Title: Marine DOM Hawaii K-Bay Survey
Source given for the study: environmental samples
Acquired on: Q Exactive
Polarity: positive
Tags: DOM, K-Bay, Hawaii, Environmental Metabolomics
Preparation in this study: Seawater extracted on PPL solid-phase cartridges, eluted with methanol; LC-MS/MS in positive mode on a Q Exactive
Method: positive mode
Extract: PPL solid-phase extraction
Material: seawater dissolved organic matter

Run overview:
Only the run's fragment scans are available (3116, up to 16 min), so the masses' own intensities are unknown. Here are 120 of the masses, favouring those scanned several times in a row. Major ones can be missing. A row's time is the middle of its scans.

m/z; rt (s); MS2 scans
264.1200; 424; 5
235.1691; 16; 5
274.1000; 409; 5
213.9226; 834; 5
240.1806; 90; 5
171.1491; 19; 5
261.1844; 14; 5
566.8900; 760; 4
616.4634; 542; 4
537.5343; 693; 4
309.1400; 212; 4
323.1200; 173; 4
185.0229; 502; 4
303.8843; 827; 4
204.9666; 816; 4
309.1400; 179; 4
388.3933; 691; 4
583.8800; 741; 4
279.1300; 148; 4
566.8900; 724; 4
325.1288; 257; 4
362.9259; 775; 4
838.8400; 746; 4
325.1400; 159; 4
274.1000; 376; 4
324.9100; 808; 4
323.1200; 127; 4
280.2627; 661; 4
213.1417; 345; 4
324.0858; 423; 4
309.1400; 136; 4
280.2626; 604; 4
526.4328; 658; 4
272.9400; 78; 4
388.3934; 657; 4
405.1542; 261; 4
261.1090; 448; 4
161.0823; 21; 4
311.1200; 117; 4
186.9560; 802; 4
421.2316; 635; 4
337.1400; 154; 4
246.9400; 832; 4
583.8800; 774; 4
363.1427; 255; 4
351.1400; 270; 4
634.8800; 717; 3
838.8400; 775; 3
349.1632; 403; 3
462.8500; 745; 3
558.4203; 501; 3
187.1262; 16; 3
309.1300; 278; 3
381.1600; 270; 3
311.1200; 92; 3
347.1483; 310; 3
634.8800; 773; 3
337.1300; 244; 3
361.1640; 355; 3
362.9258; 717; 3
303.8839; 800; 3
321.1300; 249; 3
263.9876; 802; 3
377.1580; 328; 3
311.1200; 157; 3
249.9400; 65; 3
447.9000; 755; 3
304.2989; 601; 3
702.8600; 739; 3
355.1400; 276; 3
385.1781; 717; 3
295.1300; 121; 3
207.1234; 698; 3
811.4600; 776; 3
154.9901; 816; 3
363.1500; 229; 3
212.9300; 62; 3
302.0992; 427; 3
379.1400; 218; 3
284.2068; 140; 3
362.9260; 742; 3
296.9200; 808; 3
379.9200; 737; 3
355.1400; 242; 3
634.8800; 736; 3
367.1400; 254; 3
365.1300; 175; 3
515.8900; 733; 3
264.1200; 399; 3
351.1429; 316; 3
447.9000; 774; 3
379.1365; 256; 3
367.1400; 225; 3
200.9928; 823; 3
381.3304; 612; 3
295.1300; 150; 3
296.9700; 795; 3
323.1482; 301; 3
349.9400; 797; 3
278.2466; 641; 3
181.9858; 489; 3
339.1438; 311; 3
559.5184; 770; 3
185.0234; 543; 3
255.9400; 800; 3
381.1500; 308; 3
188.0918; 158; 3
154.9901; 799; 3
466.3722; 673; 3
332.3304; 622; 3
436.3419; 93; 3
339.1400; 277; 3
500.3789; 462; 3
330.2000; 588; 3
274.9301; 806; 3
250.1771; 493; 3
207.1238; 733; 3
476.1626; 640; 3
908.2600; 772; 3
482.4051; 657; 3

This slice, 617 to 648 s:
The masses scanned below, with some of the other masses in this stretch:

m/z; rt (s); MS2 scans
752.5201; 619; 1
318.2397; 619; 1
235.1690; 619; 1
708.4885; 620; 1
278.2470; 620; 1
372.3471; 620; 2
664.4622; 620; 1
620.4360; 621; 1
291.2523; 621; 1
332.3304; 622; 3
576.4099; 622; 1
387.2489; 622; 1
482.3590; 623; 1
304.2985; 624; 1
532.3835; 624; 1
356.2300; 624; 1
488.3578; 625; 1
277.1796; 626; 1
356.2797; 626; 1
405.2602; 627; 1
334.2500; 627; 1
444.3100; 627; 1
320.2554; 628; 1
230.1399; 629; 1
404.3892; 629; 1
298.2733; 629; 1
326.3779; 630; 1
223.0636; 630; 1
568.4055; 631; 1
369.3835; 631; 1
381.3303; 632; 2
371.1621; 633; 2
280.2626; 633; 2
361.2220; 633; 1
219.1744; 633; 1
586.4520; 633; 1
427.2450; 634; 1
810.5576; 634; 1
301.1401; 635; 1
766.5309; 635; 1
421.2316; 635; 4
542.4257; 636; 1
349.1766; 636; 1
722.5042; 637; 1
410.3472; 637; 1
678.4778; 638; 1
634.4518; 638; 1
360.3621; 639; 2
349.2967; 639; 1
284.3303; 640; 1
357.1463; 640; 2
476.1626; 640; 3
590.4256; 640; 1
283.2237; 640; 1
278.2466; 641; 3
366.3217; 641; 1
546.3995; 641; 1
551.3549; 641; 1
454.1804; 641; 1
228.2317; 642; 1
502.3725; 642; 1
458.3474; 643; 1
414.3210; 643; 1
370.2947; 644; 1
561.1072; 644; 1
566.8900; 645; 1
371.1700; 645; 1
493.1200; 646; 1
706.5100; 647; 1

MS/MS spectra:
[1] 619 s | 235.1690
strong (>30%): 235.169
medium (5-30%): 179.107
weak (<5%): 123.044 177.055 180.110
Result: Neutral losses: C4H8 to 179.107. Likely 3,5-Ditert-butyl-4-hydroxybenzaldehyde, CC(C)(C)c1cc(C=O)cc(C(C)(C)C)c1O (C15H22O2, [M+H]+).
Ranked candidates for C15H22O2 [M+H]+: 3,5-Ditert-butyl-4-hydroxybenzaldehyde, CC(C)(C)c1cc(C=O)cc(C(C)(C)C)c1O: 0.82; 3,5-Di-tert-butylsalicylaldehyde, CC(C)(C)c1cc(C=O)c(O)c(C(C)(C)C)c1: 0.05; not listed: 0.13

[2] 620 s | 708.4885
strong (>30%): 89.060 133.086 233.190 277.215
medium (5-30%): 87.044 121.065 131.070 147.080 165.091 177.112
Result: [M+NH4]+ of C36H66O12; best candidate, uncertain: Octoxynol-11, CC(C)(C)CC(C)(C)c1ccc(OCCOCCOCCOCCOCCOCCOCCOCCOCCOCCOCCO)cc1.
Ranked candidates for C36H66O12 [M+NH4]+: Octoxynol-11, CC(C)(C)CC(C)(C)c1ccc(OCCOCCOCCOCCOCCOCCOCCOCCOCCOCCOCCO)cc1: 0.58; CCCCCCCCc1ccc(OCCOCCOCCOCCOCCOCCOCCOCCOCCOCCOCCO)cc1: 0.08; not listed: 0.34

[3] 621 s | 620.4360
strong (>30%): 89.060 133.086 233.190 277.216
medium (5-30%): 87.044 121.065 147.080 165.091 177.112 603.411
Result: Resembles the [M+NH4]+ spectrum of Nonoxynol-9 (CCCCCCCCCc1ccc(OCCOCCOCCOCCOCCOCCOCCOCCOCCO)cc1, m/z 634.4525); the precursor differs by -CH2. That gives C32H58O10 ([M+NH4]+). Most simply one CH2 fewer (demethylated form or lower homolog), position undetermined. The formula is firmer than the structure.

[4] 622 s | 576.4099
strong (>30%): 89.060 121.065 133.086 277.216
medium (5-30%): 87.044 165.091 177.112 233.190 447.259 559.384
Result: Neutral losses: NH3 to 559.384. Peaks explained: 277.216 C18H29O2+, 133.086 C6H13O3+, 121.065 C8H9O+, 89.060 C4H9O2+. [M+NH4]+ of C30H54O9; best candidate, uncertain: Anapoe-X-114, CC(C)(C)CC(C)(C)c1ccc(OCCOCCOCCOCCOCCOCCOCCOCCO)cc1.
Ranked candidates for C30H54O9 [M+NH4]+: Anapoe-X-114, CC(C)(C)CC(C)(C)c1ccc(OCCOCCOCCOCCOCCOCCOCCOCCO)cc1: 0.52; CCCCCCCCc1ccc(OCCOCCOCCOCCOCCOCCOCCOCCO)cc1: 0.11; not listed: 0.37

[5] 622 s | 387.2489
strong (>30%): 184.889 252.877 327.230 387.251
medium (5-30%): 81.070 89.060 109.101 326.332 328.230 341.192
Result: Likely formula C22H36O4 ([M+Na]+, ion C22H36NaO4+).

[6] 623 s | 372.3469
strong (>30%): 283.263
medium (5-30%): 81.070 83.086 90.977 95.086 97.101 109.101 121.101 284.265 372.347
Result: Ion formula C22H46NO3+; adduct and structure open.

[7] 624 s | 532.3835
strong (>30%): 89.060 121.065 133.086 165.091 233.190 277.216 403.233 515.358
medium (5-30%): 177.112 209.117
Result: Neutral losses: NH3 to 515.358. Assigned ions: 277.216 C18H29O2+, 121.065 C8H9O+. Likely CC(C)(C)CC(C)(C)c1ccc(OCCOCCOCCOCCOCCOCCOCCO)cc1 (C28H50O8, [M+NH4]+). Likely class: Benzene and substituted derivatives.
Ranked candidates for C28H50O8 [M+NH4]+: CC(C)(C)CC(C)(C)c1ccc(OCCOCCOCCOCCOCCOCCOCCO)cc1: 0.75; not listed: 0.25

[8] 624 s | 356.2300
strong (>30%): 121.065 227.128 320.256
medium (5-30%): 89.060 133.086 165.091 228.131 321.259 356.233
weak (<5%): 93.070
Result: Fragments with one fitting formula: 133.086 C6H13O3+, 121.065 C8H9O+, 89.060 C4H9O2+. Commonly read as 89.060 (polyethylene glycol unit), though other structures fit. Formula: undetermined. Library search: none.

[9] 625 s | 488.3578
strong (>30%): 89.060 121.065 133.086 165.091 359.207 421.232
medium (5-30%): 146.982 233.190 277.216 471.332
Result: Neutral losses: NH3 to 471.332. Ion formula C26H50NO7+; adduct and structure open.

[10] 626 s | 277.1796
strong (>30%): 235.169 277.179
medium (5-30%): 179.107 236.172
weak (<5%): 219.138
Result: Neutral losses: C2H2O to 235.169. Fragment formulas: 235.169 C15H23O2+, 179.107 C11H15O2+. Likely formula C17H24O3 ([M+H]+, ion C17H25O3+).
Ranked candidates for C17H24O3 [M+H]+: (3,6-ditert-butyl-2-formylphenyl) acetate, CC(=O)Oc1c(C(C)(C)C)ccc(C(C)(C)C)c1C=O: 0.09; (2,6-ditert-butyl-4-formylphenyl) acetate, CC(=O)Oc1c(C(C)(C)C)cc(C=O)cc1C(C)(C)C: 0.04; CC(=O)OC=C1C=C(C(C)(C)C)C(=O)C(C(C)(C)C)=C1: 0.03; not listed: 0.84

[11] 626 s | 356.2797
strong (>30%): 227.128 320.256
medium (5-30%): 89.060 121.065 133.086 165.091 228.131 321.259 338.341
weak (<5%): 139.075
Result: Peaks explained: 227.128 C12H19O4+, 165.091 C10H13O2+, 121.065 C8H9O+. Ion formula C20H38NO4+; adduct and structure open.

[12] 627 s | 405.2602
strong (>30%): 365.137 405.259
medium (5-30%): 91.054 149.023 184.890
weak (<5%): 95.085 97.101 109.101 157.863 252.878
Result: Ion formula probably C22H38NaO5+. A better scan would help confirm this.

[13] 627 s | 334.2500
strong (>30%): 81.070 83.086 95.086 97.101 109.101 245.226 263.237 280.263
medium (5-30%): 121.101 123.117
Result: Fragments with one fitting formula: 109.101 C8H13+, 97.101 C7H13+, 95.086 C7H11+, 83.086 C6H11+, 81.070 C6H9+. Formula: undetermined. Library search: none.

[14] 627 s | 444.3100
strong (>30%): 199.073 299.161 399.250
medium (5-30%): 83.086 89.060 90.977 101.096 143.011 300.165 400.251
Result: Likely formula C20H43O7P ([M+NH4]+, ion C20H47NO7P+).
Ranked candidates for C20H43O7P [M+NH4]+: CCCCCCOCCOP(=O)(OCCOCCCC)OCCOCCCC (in silico): 0.10; not listed: 0.90

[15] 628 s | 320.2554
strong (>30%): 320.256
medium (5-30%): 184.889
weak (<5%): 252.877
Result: Ion formula C18H35NNaO2+; adduct and structure open. This ion alone may not settle the call.

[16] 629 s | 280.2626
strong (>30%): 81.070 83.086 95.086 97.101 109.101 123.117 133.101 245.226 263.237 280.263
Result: Neutral losses: NH3 to 263.237, H2O + NH3 to 245.226. Likely the lipid FA 18:2 amide (C18H33NO, [M+H]+).

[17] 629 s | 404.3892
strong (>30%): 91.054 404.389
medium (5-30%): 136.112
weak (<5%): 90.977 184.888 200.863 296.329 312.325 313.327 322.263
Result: Ion formula probably C27H50NO+.
Ranked candidates for C27H50NO [M]+: benzyl-(1-hydroxyoctadecan-2-yl)-dimethylazanium, CCCCCCCCCCCCCCCCC(CO)[N+](C)(C)Cc1ccccc1: 0.11; not listed: 0.89

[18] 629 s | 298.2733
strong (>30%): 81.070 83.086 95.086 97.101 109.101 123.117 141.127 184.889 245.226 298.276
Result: Fragment formulas: 141.127 C9H17O+, 81.070 C6H9+. Ion formula C18H36NO2+; adduct and structure open. Likely class: Fatty Acyls.

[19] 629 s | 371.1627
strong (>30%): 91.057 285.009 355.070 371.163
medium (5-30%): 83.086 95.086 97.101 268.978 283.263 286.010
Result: Fragments with one fitting formula: 97.101 C7H13+, 95.086 C7H11+, 83.086 C6H11+. Formula: undetermined. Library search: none.

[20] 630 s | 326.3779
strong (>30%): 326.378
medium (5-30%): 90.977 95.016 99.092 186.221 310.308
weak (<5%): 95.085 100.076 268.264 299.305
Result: Ion formula probably C22H48N+. This spectrum alone may not be enough to confirm it.

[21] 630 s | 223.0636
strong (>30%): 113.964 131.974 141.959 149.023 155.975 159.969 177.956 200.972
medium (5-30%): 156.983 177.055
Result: Reads as inorganic or metal-containing ion.

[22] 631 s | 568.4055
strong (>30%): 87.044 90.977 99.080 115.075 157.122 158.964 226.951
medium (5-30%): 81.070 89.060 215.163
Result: Likely formula C28H54O10 ([M+NH4]+, ion C28H58NO10+).

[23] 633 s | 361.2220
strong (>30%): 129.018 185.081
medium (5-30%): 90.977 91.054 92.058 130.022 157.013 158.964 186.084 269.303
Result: Assigned product ions: 185.081 C9H13O4+, 157.013 C6H5O5+, 129.018 C5H5O4+, 91.054 C7H7+. Likely Tributyl citrate, CCCCOC(=O)CC(O)(CC(=O)OCCCC)C(=O)OCCCC (C18H32O7, [M+H]+). Likely class: Carboxylic acids and derivatives.
Ranked candidates for C18H32O7 [M+H]+: Tributyl citrate, CCCCOC(=O)CC(O)(CC(=O)OCCCC)C(=O)OCCCC: 0.75; tris(2-methylpropyl) 2-hydroxypropane-1,2,3-tricarboxylate, CC(C)COC(=O)CC(O)(CC(=O)OCC(C)C)C(=O)OCC(C)C: 0.06; dibutyl 2-(1-butylperoxyethenyl)-2-hydroxybutanedioate, C=C(OOCCCC)C(O)(CC(=O)OCCCC)C(=O)OCCCC: 0.05; not listed: 0.14

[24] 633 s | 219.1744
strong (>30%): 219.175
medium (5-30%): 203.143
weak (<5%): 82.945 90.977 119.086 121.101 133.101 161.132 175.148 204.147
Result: Likely formula C15H22O ([M+H]+, ion C15H23O+).
Ranked candidates for C15H22O [M+H]+: 3,5-Di-tert-butylbenzaldehyde, CC(C)(C)c1cc(C=O)cc(C(C)(C)C)c1: 0.10; not listed: 0.90

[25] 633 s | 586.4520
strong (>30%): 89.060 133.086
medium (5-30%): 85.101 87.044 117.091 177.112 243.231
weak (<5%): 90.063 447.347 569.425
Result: [M+NH4]+ of C29H60O10; probably CCCCCCCCCCCOCCOCCOCCOCCOCCOCCOCCOCCOCCO or a near isomer. Likely class: Organooxygen compounds.

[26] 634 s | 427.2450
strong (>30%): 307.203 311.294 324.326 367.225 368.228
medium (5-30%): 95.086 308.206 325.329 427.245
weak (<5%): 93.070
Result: Neutral losses: C2H4O2 to 367.225. Fragments: 367.225 C22H32NaO3+, 307.203 C20H28NaO+, 95.086 C7H11+, 93.070 C7H9+. Likely formula C24H36O5 ([M+Na]+, ion C24H36NaO5+).

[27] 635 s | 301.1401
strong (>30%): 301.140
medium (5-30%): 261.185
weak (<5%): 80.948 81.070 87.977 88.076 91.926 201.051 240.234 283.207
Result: Ion formula C16H22NaO4+; adduct and structure open. A better scan would help confirm this.

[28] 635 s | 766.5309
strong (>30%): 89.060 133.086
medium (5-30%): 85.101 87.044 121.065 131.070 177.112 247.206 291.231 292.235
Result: Fragments: 291.231 C19H31O2+, 247.206 C17H27O+, 177.112 C8H17O4+, 133.086 C6H13O3+, 89.060 C4H9O2+, 87.044 C4H7O2+. Tentatively CCCCCCCCCc1ccc(OCCOCCOCCOCCOCCOCCOCCOCCOCCOCCOCCOCCO)cc1 or a related isomer (C39H72O13, [M+NH4]+).
Ranked candidates for C39H72O13 [M+NH4]+: CCCCCCCCCc1ccc(OCCOCCOCCOCCOCCOCCOCCOCCOCCOCCOCCOCCO)cc1: 0.33; CCCCCCC(C)(C)c1ccc(OCCOCCOCCOCCOCCOCCOCCOCCOCCOCCOCCOCCO)cc1: 0.04; not listed: 0.63

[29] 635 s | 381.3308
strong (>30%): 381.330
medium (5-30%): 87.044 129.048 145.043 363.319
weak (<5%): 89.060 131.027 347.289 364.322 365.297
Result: Neutral losses: H2O to 363.319. Fragments with one fitting formula: 89.060 C4H9O2+, 87.044 C4H7O2+. Formula: undetermined. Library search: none.

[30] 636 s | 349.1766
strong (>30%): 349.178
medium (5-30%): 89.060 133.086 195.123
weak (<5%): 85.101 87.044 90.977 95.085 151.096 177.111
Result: Fragments with one fitting formula: 133.086 C6H13O3+, 95.085 C7H11+, 89.060 C4H9O2+, 87.044 C4H7O2+, 85.101 C6H13+. Commonly read as 133.086 (polyethylene glycol unit), 89.060 (polyethylene glycol unit), though other structures fit. Tentative formulas, best first: C16H30O6P+ 0.46; C18H25N2O5+ 0.16. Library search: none.

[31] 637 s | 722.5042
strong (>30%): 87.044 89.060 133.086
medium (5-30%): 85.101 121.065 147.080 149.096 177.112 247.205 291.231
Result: Tentatively CCCCCCCCCc1ccc(OCCOCCOCCOCCOCCOCCOCCOCCOCCOCCOCCO)cc1 or a related isomer (C37H68O12, [M+NH4]+). Likely class: Phenol ethers.
Ranked candidates for C37H68O12 [M+NH4]+: CCCCCCCCCc1ccc(OCCOCCOCCOCCOCCOCCOCCOCCOCCOCCOCCO)cc1: 0.37; CCCCCCC(C)(C)c1ccc(OCCOCCOCCOCCOCCOCCOCCOCCOCCOCCOCCO)cc1: 0.11; CCC(C)CCC(CC)c1ccc(OCCOCCOCCOCCOCCOCCOCCOCCOCCOCCOCCO)cc1: 0.06; not listed: 0.46

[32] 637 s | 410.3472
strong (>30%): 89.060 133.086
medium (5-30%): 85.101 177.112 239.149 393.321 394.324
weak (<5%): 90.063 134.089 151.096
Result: Neutral losses: NH3 to 393.321. Tentatively 2-[2-[2-[2-(2-undecoxyethoxy)ethoxy]ethoxy]ethoxy]ethanol, CCCCCCCCCCCOCCOCCOCCOCCOCCO or a related isomer (C21H44O6, [M+NH4]+). Likely class: Organooxygen compounds.

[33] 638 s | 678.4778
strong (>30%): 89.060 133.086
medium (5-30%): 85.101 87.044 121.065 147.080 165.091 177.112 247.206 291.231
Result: Tentatively CCCCCCCCCc1ccc(OCCOCCOCCOCCOCCOCCOCCOCCOCCOCCO)cc1 or a related isomer (C35H64O11, [M+NH4]+). Likely class: Phenol ethers.
Ranked candidates for C35H64O11 [M+NH4]+: CCCCCCCCCc1ccc(OCCOCCOCCOCCOCCOCCOCCOCCOCCOCCO)cc1: 0.18; CCCCCCC(C)(C)c1ccc(OCCOCCOCCOCCOCCOCCOCCOCCOCCOCCO)cc1: 0.14; CC(C)CC(C)CC(C)c1ccc(OCCOCCOCCOCCOCCOCCOCCOCCOCCOCCO)cc1: 0.06; not listed: 0.62

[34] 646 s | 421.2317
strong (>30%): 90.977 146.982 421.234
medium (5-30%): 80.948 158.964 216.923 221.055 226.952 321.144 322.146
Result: [M+Na]+ of C18H39O7P; probably Tri(butoxyethyl)phosphate, CCCCOCCOP(=O)(OCCOCCCC)OCCOCCCC or a near isomer.

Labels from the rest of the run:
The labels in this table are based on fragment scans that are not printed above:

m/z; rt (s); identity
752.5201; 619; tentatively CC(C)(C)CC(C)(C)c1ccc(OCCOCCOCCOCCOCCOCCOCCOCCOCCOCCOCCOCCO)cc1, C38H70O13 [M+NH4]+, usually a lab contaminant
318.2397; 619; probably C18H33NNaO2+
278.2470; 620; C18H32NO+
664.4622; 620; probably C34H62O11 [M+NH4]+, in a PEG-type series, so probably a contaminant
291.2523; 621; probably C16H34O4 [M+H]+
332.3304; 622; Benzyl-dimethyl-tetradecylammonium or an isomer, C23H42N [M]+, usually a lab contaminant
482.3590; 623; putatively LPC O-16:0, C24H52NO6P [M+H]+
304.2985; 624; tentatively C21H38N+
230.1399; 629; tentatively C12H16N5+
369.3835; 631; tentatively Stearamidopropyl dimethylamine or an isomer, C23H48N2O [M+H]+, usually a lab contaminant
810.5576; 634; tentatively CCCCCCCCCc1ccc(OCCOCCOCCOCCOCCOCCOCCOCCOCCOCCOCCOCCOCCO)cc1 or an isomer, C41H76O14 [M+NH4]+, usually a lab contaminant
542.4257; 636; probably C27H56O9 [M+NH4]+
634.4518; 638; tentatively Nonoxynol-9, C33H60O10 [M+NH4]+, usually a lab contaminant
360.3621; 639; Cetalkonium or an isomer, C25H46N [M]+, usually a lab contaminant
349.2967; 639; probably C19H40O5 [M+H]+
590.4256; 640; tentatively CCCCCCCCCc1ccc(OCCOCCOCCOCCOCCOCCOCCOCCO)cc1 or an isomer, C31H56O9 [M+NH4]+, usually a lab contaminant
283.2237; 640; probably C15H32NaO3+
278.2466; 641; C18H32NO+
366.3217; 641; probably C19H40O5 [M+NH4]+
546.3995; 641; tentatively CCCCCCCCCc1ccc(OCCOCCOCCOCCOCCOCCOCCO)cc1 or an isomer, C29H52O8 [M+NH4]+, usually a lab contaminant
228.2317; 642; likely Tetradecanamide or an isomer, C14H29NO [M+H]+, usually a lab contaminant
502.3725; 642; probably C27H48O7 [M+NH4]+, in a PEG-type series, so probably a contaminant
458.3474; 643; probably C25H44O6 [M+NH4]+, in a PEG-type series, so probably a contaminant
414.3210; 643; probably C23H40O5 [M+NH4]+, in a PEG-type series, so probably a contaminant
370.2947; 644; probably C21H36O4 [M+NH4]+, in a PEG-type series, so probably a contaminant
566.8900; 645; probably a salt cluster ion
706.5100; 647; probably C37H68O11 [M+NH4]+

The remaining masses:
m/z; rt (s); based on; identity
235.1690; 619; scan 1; likely 3,5-Ditert-butyl-4-hydroxybenzaldehyde, C15H22O2 [M+H]+, usually a lab contaminant
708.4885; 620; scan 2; tentatively Octoxynol-11, C36H66O12 [M+NH4]+, usually a lab contaminant
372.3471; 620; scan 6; C22H46NO3+
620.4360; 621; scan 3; probably C32H58O10 [M+NH4]+, in a PEG-type series, so probably a contaminant
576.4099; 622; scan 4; tentatively Anapoe-X-114, C30H54O9 [M+NH4]+, usually a lab contaminant
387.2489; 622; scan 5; probably C22H36O4 [M+Na]+
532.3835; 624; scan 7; likely CC(C)(C)CC(C)(C)c1ccc(OCCOCCOCCOCCOCCOCCOCCO)cc1, C28H50O8 [M+NH4]+, usually a lab contaminant
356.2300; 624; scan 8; no label
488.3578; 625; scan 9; C26H50NO7+, in a PEG-type series, so probably a contaminant
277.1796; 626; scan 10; probably C17H24O3 [M+H]+
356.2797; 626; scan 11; probably C20H38NO4+
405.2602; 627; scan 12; tentatively C22H38NaO5+
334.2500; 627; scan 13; no label
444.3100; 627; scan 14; probably C20H43O7P [M+NH4]+
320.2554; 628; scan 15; probably C18H35NNaO2+
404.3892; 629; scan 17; tentatively C27H50NO+
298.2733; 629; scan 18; C18H36NO2+
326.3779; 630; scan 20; tentatively C22H48N+
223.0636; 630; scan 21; probably an inorganic or metal-containing ion
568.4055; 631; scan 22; probably C28H54O10 [M+NH4]+
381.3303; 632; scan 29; no label
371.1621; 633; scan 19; no label
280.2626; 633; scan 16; likely FA 18:2 amide, C18H33NO [M+H]+
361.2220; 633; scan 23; likely Tributyl citrate, C18H32O7 [M+H]+, usually a lab contaminant
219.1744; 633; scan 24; probably C15H22O [M+H]+
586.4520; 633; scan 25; likely CCCCCCCCCCCOCCOCCOCCOCCOCCOCCOCCOCCOCCO or an isomer, C29H60O10 [M+NH4]+, usually a lab contaminant
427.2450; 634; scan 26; probably C24H36O5 [M+Na]+
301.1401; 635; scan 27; probably C16H22NaO4+
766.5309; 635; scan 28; tentatively CCCCCCCCCc1ccc(OCCOCCOCCOCCOCCOCCOCCOCCOCCOCCOCCOCCO)cc1 or an isomer, C39H72O13 [M+NH4]+, usually a lab contaminant
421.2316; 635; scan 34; likely Tri(butoxyethyl)phosphate or an isomer, C18H39O7P [M+Na]+, usually a lab contaminant
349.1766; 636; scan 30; no label
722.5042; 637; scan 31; tentatively CCCCCCCCCc1ccc(OCCOCCOCCOCCOCCOCCOCCOCCOCCOCCOCCO)cc1 or an isomer, C37H68O12 [M+NH4]+, usually a lab contaminant
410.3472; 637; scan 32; tentatively 2-[2-[2-[2-(2-undecoxyethoxy)ethoxy]ethoxy]ethoxy]ethanol or an isomer, C21H44O6 [M+NH4]+, usually a lab contaminant
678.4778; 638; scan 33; tentatively CCCCCCCCCc1ccc(OCCOCCOCCOCCOCCOCCOCCOCCOCCOCCO)cc1 or an isomer, C35H64O11 [M+NH4]+, usually a lab contaminant
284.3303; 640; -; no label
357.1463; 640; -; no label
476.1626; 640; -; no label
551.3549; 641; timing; probably [M+Na]+ of the molecule that gives 546.3995 (tentatively CCCCCCCCCc1ccc(OCCOCCOCCOCCOCCOCCOCCO)cc1 or an isomer), usually a lab contaminant
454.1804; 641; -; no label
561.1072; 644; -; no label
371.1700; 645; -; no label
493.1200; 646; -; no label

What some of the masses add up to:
- At 641 s, 2 masses probably come from one molecule, tentatively CCCCCCCCCc1ccc(OCCOCCOCCOCCOCCOCCOCCO)cc1 or an isomer (C29H52O8), usually a lab contaminant: 546.3995 [M+NH4]+ and 551.3549 [M+Na]+.